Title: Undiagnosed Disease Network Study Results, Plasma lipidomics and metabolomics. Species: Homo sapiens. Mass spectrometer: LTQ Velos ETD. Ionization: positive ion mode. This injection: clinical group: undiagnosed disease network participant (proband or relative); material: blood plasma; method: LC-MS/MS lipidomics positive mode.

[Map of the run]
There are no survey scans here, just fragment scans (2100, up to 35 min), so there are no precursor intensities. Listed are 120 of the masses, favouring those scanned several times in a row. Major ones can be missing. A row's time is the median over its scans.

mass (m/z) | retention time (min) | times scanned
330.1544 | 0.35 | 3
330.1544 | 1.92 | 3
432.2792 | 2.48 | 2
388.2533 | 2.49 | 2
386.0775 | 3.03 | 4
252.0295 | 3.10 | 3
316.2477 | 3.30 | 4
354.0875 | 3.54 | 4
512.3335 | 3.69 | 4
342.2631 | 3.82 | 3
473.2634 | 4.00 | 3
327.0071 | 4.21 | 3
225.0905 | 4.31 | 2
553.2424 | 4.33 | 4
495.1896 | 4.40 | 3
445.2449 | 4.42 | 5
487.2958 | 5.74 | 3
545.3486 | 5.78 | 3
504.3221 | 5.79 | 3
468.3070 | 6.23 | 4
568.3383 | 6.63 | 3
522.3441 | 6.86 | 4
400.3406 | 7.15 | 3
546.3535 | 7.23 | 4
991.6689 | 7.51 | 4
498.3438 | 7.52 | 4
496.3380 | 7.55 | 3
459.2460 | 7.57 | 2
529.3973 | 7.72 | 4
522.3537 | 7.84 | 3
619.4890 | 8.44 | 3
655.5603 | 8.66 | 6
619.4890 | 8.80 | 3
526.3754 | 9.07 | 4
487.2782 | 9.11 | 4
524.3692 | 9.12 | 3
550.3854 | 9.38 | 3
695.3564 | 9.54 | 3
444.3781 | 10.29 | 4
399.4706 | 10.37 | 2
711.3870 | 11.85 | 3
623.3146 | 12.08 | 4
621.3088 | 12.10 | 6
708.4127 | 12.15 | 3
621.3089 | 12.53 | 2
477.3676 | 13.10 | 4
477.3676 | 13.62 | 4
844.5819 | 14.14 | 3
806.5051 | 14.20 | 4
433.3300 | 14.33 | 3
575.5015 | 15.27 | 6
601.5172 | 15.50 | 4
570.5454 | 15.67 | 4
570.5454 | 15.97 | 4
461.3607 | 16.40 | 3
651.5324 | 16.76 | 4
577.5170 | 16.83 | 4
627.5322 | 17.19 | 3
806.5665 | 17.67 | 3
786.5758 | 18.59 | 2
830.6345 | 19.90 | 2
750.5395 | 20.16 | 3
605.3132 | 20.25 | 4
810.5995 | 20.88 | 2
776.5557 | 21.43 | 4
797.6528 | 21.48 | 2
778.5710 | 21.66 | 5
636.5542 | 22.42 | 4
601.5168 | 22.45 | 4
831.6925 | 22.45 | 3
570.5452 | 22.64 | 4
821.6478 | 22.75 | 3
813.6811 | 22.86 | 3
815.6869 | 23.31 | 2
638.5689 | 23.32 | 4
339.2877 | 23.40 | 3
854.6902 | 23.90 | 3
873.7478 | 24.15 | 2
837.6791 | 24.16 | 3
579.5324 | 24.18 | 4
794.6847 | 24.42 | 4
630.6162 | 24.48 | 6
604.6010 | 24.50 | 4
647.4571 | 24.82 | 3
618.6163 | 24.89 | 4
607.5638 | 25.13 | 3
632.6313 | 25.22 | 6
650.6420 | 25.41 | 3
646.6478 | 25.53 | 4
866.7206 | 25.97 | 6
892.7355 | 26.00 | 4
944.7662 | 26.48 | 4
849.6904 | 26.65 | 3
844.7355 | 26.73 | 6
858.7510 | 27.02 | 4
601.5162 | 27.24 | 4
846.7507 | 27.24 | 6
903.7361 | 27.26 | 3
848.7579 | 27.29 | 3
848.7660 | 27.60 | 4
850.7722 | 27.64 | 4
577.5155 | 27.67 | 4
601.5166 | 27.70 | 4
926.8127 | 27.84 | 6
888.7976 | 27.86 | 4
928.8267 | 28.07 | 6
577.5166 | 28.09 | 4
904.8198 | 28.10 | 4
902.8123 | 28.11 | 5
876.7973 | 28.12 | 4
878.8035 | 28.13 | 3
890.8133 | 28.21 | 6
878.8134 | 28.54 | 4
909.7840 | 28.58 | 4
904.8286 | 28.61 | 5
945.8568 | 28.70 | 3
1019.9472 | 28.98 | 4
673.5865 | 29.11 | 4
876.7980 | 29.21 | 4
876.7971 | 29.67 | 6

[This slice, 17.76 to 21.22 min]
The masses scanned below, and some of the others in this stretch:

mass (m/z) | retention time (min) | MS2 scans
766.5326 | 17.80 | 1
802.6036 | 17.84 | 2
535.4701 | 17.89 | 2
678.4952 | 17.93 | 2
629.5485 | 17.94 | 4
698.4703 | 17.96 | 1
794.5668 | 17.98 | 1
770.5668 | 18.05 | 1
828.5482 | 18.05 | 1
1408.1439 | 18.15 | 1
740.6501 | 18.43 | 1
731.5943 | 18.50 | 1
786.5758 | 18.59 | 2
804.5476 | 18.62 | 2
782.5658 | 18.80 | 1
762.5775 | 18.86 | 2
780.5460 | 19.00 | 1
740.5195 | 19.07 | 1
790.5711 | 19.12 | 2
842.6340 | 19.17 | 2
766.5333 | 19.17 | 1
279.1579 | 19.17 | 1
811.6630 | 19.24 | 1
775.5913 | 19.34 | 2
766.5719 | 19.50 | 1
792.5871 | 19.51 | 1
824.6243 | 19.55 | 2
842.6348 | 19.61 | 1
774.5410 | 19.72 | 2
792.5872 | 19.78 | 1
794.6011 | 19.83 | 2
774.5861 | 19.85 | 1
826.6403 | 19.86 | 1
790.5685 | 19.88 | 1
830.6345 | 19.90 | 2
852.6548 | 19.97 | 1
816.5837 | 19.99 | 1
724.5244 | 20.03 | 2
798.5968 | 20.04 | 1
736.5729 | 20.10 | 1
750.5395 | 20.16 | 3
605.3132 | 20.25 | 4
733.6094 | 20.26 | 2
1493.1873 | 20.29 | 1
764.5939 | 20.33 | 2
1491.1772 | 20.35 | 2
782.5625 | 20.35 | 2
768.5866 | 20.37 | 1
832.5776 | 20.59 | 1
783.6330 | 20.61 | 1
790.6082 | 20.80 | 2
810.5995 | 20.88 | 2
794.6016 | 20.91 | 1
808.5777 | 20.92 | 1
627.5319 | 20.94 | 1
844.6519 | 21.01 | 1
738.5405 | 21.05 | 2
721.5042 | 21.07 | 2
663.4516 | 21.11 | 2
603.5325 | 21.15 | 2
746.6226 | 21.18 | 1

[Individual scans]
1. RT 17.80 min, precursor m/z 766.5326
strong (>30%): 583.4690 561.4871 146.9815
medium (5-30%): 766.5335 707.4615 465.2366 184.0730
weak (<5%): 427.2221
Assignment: Ion C41H78NNaO8P+, likely [M+Na]+ of C41H78NO8P; structure open. Class: Glycerophospholipids.
Peaks: 766.5335: C41H78NNaO8P+ (precursor) | 707.4615: C38H69NaO8P+ loss of C3H9N | 561.4871: C36H65O4+ | 465.2366: C23H39NaO6P+ | 146.9815: C2H5NaO4P+

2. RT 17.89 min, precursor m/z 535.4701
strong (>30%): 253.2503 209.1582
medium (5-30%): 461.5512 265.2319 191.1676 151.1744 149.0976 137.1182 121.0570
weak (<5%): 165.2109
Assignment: The ion is C34H63O4+. This scan alone may not settle the call.

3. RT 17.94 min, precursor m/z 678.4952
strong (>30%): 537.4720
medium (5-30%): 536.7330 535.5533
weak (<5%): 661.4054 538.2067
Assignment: Likely the lipid PE 31:1 (C36H70NO8P, [M+H]+). What was isolated is the M+2 isotope of that ion.

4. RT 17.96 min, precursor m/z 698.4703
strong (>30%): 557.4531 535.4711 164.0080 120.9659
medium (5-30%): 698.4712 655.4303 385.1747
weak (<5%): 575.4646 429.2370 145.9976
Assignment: Ion C36H70NNaO8P+, likely [M+Na]+ of C36H70NO8P; structure open. Class: Glycerophospholipids.
Peaks: 698.4712: C36H70NNaO8P+ (precursor) | 655.4303: C34H65NaO8P+ loss of C2H5N | 557.4531: C34H62NaO4+ loss of C2H8NO4P | 535.4711: C34H63O4+ loss of C2H7NNaO4P | 429.2370: C20H39NaO6P+ | 385.1747: C17H31NaO6P+ | 164.0080: C2H8NNaO4P+ | 145.9976: C2H6NNaO3P+

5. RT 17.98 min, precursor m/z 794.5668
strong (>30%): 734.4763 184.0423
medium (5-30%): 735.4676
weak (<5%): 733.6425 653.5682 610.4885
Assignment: Tentative composition C45H81NO8P+. This scan alone may not settle the call.

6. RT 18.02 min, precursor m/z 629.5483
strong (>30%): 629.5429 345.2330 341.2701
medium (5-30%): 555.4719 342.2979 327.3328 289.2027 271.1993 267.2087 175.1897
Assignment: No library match. No confident formula.

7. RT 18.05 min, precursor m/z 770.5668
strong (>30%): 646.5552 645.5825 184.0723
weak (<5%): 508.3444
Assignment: Tentative composition C43H81NO8P+.
Peaks: 645.5825: C42H77O4+ loss of CH4NO4P | 184.0723: C5H15NO4P+

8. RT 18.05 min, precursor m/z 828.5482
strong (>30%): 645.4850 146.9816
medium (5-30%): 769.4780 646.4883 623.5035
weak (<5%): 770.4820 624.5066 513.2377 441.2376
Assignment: Ion C46H80NNaO8P+, likely [M+Na]+ of C46H80NO8P; structure open. Class: Glycerophospholipids.
Peaks: 769.4780: C43H71NaO8P+ loss of C3H9N | 623.5035: C41H67O4+ | 513.2377: C27H39NaO6P+ | 146.9816: C2H5NaO4P+

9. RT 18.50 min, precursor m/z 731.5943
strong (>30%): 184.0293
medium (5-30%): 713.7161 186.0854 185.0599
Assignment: Tentative composition C41H82N2O6P+. What was isolated is the M+2 isotope of that ion.

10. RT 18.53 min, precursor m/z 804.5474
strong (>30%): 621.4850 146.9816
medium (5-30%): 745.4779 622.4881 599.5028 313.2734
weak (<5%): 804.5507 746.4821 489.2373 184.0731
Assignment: Ion C44H80NNaO8P+, likely [M+Na]+ of C44H80NO8P; structure open. Class: Glycerophospholipids.
Peaks: 804.5507: C44H80NNaO8P+ (precursor) | 745.4779: C41H71NaO8P+ loss of C3H9N | 599.5028: C39H67O4+ | 489.2373: C25H39NaO6P+ | 313.2734: C19H37O3+ | 146.9816: C2H5NaO4P+

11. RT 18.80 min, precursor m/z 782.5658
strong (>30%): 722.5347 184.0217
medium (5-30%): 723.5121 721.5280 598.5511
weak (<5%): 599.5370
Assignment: Tentative composition C44H81NO8P+.

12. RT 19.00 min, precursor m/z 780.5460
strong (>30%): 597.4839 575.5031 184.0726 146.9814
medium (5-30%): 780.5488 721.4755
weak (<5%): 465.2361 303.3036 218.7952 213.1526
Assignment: Ion C42H80NNaO8P+, likely [M+Na]+ of C42H80NO8P; structure open. Class: Glycerophospholipids.
Peaks: 780.5488: C42H80NNaO8P+ (precursor) | 721.4755: C39H71NaO8P+ loss of C3H9N | 575.5031: C37H67O4+ | 146.9814: C2H5NaO4P+

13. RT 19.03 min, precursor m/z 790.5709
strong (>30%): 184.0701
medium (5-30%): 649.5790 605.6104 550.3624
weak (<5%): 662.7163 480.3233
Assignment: Tentative composition C46H81NO7P+.

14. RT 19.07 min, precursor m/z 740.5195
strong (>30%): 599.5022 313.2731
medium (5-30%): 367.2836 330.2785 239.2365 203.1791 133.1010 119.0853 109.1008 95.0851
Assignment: [M+H]+ of PE 36:4, C41H74NO8P (rule-based lipid annotation). Only the total of carbons and double bonds is known.
Peaks: 599.5022: C39H67O4+ loss of C2H8NO4P | 367.2836: C22H39O4+ | 330.2785: C22H36NO+ | 313.2731: C19H37O3+ | 239.2365: C16H31O+ | 203.1791: C15H23+ | 133.1010: C10H13+ | 119.0853: C9H11+ | 109.1008: C8H13+ | 95.0851: C7H11+

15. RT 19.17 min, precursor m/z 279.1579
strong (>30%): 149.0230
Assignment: Ion C16H23O4+, likely [M+H]+ of C16H22O4; structure open. Class: Benzene and substituted derivatives.
Ranked candidates for C16H22O4 [M+H]+: Dibutyl phthalate, CCCCOC(=O)c1ccccc1C(=O)OCCCC: 27% | Diisobutyl phthalate, CC(C)COC(=O)c1ccccc1C(=O)OCC(C)C: 7% | Octyl hydrogen phthalate, CCCCCCCCOC(=O)c1ccccc1C(=O)O: 6% | none of these: 60%
Peaks: 149.0230: C8H5O3+ loss of C8H18O

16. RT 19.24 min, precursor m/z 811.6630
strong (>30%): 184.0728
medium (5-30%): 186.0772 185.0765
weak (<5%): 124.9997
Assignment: A weak lead: SM 42:3;O2, C47H91N2O6P, [M+H]+.
Peaks: 184.0728: C5H15NO4P+

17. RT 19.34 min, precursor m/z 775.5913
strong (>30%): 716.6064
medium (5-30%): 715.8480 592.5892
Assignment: Tentative composition C42H84N2O8P+. This scan alone may not settle the call.

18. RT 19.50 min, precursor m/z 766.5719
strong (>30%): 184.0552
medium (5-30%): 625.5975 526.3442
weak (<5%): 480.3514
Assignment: Tentative composition C44H81NO7P+. Much of the strong signal is not assigned to this ion.

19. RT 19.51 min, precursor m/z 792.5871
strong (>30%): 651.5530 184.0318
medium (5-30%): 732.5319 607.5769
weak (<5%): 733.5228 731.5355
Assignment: The ion is C46H83NO7P+. This scan alone may not settle the call.

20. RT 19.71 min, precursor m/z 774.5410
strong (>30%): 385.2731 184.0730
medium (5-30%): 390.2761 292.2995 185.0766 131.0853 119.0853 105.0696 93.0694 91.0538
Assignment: The ion is C45H77NO7P+. Class: Glycerophospholipids.
Peaks: 390.2761: C20H41NO4P+ | 385.2731: C25H37O3+ | 292.2995: C20H38N+ | 184.0730: C5H15NO4P+ | 131.0853: C10H11+ | 119.0853: C9H11+ | 105.0696: C8H9+ | 93.0694: C7H9+ | 91.0538: C7H7+

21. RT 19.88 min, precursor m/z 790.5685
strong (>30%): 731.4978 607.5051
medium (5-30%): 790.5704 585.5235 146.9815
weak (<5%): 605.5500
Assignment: Ion C44H82NNaO7P+, likely [M+Na]+ of C44H82NO7P; structure open. Class: Glycerophospholipids.
Peaks: 790.5704: C44H82NNaO7P+ (precursor) | 731.4978: C41H73NaO7P+ loss of C3H9N | 585.5235: C39H69O3+ | 146.9815: C2H5NaO4P+

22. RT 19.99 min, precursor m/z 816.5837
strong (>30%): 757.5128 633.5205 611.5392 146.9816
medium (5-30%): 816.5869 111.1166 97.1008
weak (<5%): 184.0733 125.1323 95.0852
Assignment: Ion C46H84NNaO7P+, likely [M+Na]+ of C46H84NO7P; structure open. Class: Glycerophospholipids.
Peaks: 816.5869: C46H84NNaO7P+ (precursor) | 757.5128: C43H75NaO7P+ loss of C3H9N | 611.5392: C41H71O3+ | 146.9816: C2H5NaO4P+ | 111.1166: C8H15+ | 97.1008: C7H13+

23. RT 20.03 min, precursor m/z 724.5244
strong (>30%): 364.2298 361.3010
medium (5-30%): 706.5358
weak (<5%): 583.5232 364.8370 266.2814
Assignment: Likely the lipid PE 36:3 (C41H76NO8P, [M+H-H2O]+).

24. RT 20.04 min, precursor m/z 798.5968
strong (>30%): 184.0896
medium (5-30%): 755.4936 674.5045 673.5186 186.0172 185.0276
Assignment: The ion is C45H85NO8P+. This scan alone may not settle the call.

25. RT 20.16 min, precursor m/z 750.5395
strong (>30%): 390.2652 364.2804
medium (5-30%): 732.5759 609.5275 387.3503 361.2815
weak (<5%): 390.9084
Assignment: The ion is C43H77NO7P+. This scan alone may not settle the call.

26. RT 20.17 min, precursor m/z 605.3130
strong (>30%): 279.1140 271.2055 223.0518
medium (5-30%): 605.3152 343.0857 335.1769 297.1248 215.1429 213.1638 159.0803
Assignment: [M+H]+ of Bis (2,4-di-tert-butylphenyl) pentaerythritol diphosphite (C33H50O6P2); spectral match. CC(C)(C)c1ccc(OP2OCC3(CO2)COP(Oc2ccc(C(C)(C)C)cc2C(C)(C)C)OC3)c(C(C)(C)C)c1.
Peaks: 605.3152: C33H51O6P2+ (precursor) | 335.1769: C19H28O3P+ | 279.1140: C15H20O3P+ | 271.2055: C19H27O+ | 223.0518: C11H12O3P+ | 215.1429: C15H19O+ | 213.1638: C16H21+ | 159.0803: C11H11O+

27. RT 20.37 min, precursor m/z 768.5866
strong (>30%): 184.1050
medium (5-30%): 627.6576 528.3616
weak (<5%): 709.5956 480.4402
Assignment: Tentative composition C44H83NO7P+. Much of the strong signal is not assigned to this ion.

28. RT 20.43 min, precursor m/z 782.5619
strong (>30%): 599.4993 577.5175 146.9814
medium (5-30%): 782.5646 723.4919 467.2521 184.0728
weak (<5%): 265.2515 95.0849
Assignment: [M+Na]+ of PC 34:1, C42H82NO8P.
Peaks: 782.5646: C42H82NNaO8P+ (precursor) | 723.4919: C39H73NaO8P+ loss of C3H9N | 599.4993: C37H68NaO4+ loss of C5H14NO4P | 577.5175: C37H69O4+ | 467.2521: C23H41NaO6P+ | 146.9814: C2H5NaO4P+

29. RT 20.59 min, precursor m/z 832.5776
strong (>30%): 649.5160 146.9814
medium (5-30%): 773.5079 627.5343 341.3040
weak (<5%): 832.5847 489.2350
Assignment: A weak lead: PC 38:4, C46H84NO8P, [M+Na]+.
Peaks: 832.5847: C46H84NNaO8P+ (precursor) | 773.5079: C43H75NaO8P+ loss of C3H9N | 627.5343: C41H71O4+ | 341.3040: C21H41O3+ | 146.9814: C2H5NaO4P+

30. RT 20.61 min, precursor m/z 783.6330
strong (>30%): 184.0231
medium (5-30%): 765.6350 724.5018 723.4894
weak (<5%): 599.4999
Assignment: Tentative composition C45H88N2O6P+. This scan alone may not settle the call.

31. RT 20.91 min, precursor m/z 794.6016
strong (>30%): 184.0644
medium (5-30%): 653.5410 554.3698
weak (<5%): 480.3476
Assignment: A weak lead: PC 38:3, C46H86NO8P, [M+H-H2O]+. This scan alone may not settle the call.
Peaks: 554.3698: C31H55O6P+•

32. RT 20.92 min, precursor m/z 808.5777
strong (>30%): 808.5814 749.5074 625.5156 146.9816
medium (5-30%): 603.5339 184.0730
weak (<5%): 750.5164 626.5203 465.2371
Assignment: The ion is C44H84NNaO8P+. Class: Glycerophospholipids.
Peaks: 808.5814: C44H84NNaO8P+ (precursor) | 749.5074: C41H75NaO8P+ loss of C3H9N | 603.5339: C39H71O4+ | 146.9816: C2H5NaO4P+

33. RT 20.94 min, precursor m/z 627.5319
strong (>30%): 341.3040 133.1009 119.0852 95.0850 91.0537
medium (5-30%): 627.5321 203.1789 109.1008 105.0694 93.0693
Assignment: The ion is C41H71O4+. Class: Glycerolipids.
Peaks: 627.5321: C41H71O4+ (precursor) | 341.3040: C21H41O3+ | 203.1789: C15H23+ | 133.1009: C10H13+ | 119.0852: C9H11+ | 109.1008: C8H13+ | 105.0694: C8H9+ | 95.0850: C7H11+ | 93.0693: C7H9+ | 91.0537: C7H7+

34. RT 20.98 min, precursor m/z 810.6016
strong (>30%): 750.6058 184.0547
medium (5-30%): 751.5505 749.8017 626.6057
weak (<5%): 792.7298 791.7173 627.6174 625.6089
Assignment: The ion is C46H85NO8P+. This scan alone may not settle the call.

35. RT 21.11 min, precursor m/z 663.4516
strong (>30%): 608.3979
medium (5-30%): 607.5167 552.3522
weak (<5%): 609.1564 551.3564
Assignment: [M+H]+ of C42H63O4P, probably Tris(2,4-di-tert-butylphenyl)phosphate, CC(C)(C)c1ccc(OP(=O)(Oc2ccc(C(C)(C)C)cc2C(C)(C)C)Oc2ccc(C(C)(C)C)cc2C(C)(C)C)c(C(C)(C)C)c1. Class: Organic phosphoric acids and derivatives. This scan alone may not settle the call.
Ranked candidates for C42H63O4P [M+H]+: Tris(2,4-di-tert-butylphenyl)phosphate, CC(C)(C)c1ccc(OP(=O)(Oc2ccc(C(C)(C)C)cc2C(C)(C)C)Oc2ccc(C(C)(C)C)cc2C(C)(C)C)c(C(C)(C)C)c1: 78% | none of these: 22%
Peaks: 608.3979: C38H57O4P+•

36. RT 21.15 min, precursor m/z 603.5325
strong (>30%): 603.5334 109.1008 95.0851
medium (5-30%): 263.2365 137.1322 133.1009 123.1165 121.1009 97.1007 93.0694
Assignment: Ion C39H71O4+, likely [M+H-H2O]+ of C39H72O5; structure open. Class: Glycerolipids.
Peaks: 603.5334: C39H71O4+ (precursor) | 263.2365: C18H31O+ | 137.1322: C10H17+ | 133.1009: C10H13+ | 123.1165: C9H15+ | 121.1009: C9H13+ | 109.1008: C8H13+ | 97.1007: C7H13+ | 95.0851: C7H11+ | 93.0694: C7H9+

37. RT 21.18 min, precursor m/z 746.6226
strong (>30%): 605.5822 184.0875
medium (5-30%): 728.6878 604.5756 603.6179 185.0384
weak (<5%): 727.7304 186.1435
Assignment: Tentative composition C42H86N2O6P+. What was isolated is the M+1 isotope of that ion.

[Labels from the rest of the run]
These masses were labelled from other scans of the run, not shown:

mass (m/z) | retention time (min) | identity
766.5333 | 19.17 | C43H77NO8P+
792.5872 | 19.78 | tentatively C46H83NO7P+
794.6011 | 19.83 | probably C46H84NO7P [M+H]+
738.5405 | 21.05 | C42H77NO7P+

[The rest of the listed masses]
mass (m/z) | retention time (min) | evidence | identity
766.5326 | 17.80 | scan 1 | probably C41H78NO8P [M+Na]+
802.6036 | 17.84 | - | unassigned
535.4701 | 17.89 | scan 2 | probably C34H63O4+
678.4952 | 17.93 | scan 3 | perhaps an isotope peak of C36H71NO8P+
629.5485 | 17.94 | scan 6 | unassigned
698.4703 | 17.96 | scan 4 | probably C36H70NO8P [M+Na]+
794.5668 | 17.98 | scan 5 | tentatively C45H81NO8P+
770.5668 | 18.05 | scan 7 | tentatively C43H81NO8P+
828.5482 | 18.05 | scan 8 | probably C46H80NO8P [M+Na]+
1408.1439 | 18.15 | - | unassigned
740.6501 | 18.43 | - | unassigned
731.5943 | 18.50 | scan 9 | perhaps an isotope peak of C41H82N2O6P+
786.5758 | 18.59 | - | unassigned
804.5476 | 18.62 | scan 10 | probably C44H80NO8P [M+Na]+
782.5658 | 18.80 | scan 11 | tentatively C44H81NO8P+
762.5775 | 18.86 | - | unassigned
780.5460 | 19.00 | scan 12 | probably C42H80NO8P [M+Na]+
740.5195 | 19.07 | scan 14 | PE 36:4, C41H74NO8P [M+H]+
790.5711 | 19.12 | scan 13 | tentatively C46H81NO7P+
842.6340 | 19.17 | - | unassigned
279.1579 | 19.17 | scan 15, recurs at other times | probably C16H22O4 [M+H]+ (perhaps background, or a peak's tail)
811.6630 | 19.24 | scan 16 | tentatively SM 42:3;O2, C47H91N2O6P [M+H]+
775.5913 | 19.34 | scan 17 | tentatively C42H84N2O8P+
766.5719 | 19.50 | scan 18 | tentatively C44H81NO7P+ (the spectrum may be mixed)
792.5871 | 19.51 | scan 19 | probably C46H83NO7P+
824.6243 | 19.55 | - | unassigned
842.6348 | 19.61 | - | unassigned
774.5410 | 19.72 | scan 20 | C45H77NO7P+
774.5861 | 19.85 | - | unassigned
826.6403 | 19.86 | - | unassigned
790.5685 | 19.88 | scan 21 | probably C44H82NO7P [M+Na]+
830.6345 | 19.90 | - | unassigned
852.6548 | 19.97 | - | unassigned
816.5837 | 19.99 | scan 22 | probably C46H84NO7P [M+Na]+
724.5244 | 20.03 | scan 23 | likely PE 36:3, C41H76NO8P [M+H-H2O]+
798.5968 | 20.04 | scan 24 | probably C45H85NO8P+
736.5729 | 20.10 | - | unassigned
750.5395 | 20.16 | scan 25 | probably C43H77NO7P+
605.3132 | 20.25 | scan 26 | putatively Bis (2,4-di-tert-butylphenyl) pentaerythritol diphosphite, C33H50O6P2 [M+H]+, usually a lab contaminant
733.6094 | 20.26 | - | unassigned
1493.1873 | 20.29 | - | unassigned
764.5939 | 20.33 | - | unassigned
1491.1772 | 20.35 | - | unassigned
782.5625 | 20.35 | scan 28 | PC 34:1, C42H82NO8P [M+Na]+
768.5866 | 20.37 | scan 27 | tentatively C44H83NO7P+ (the spectrum may be mixed)
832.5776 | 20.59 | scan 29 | tentatively PC 38:4, C46H84NO8P [M+Na]+
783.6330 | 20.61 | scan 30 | tentatively C45H88N2O6P+
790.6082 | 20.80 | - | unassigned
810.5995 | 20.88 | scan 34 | probably C46H85NO8P+
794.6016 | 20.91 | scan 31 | tentatively PC 38:3, C46H86NO8P [M+H-H2O]+
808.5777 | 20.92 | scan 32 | C44H84NNaO8P+
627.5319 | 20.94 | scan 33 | C41H71O4+
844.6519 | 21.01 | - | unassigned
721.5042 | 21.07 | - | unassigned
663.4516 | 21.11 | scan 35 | likely Tris(2,4-di-tert-butylphenyl)phosphate, C42H63O4P [M+H]+, usually a lab contaminant
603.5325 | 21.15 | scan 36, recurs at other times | probably C39H72O5 [M+H-H2O]+ (perhaps background, or a peak's tail)
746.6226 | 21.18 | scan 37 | perhaps an isotope peak of C42H86N2O6P+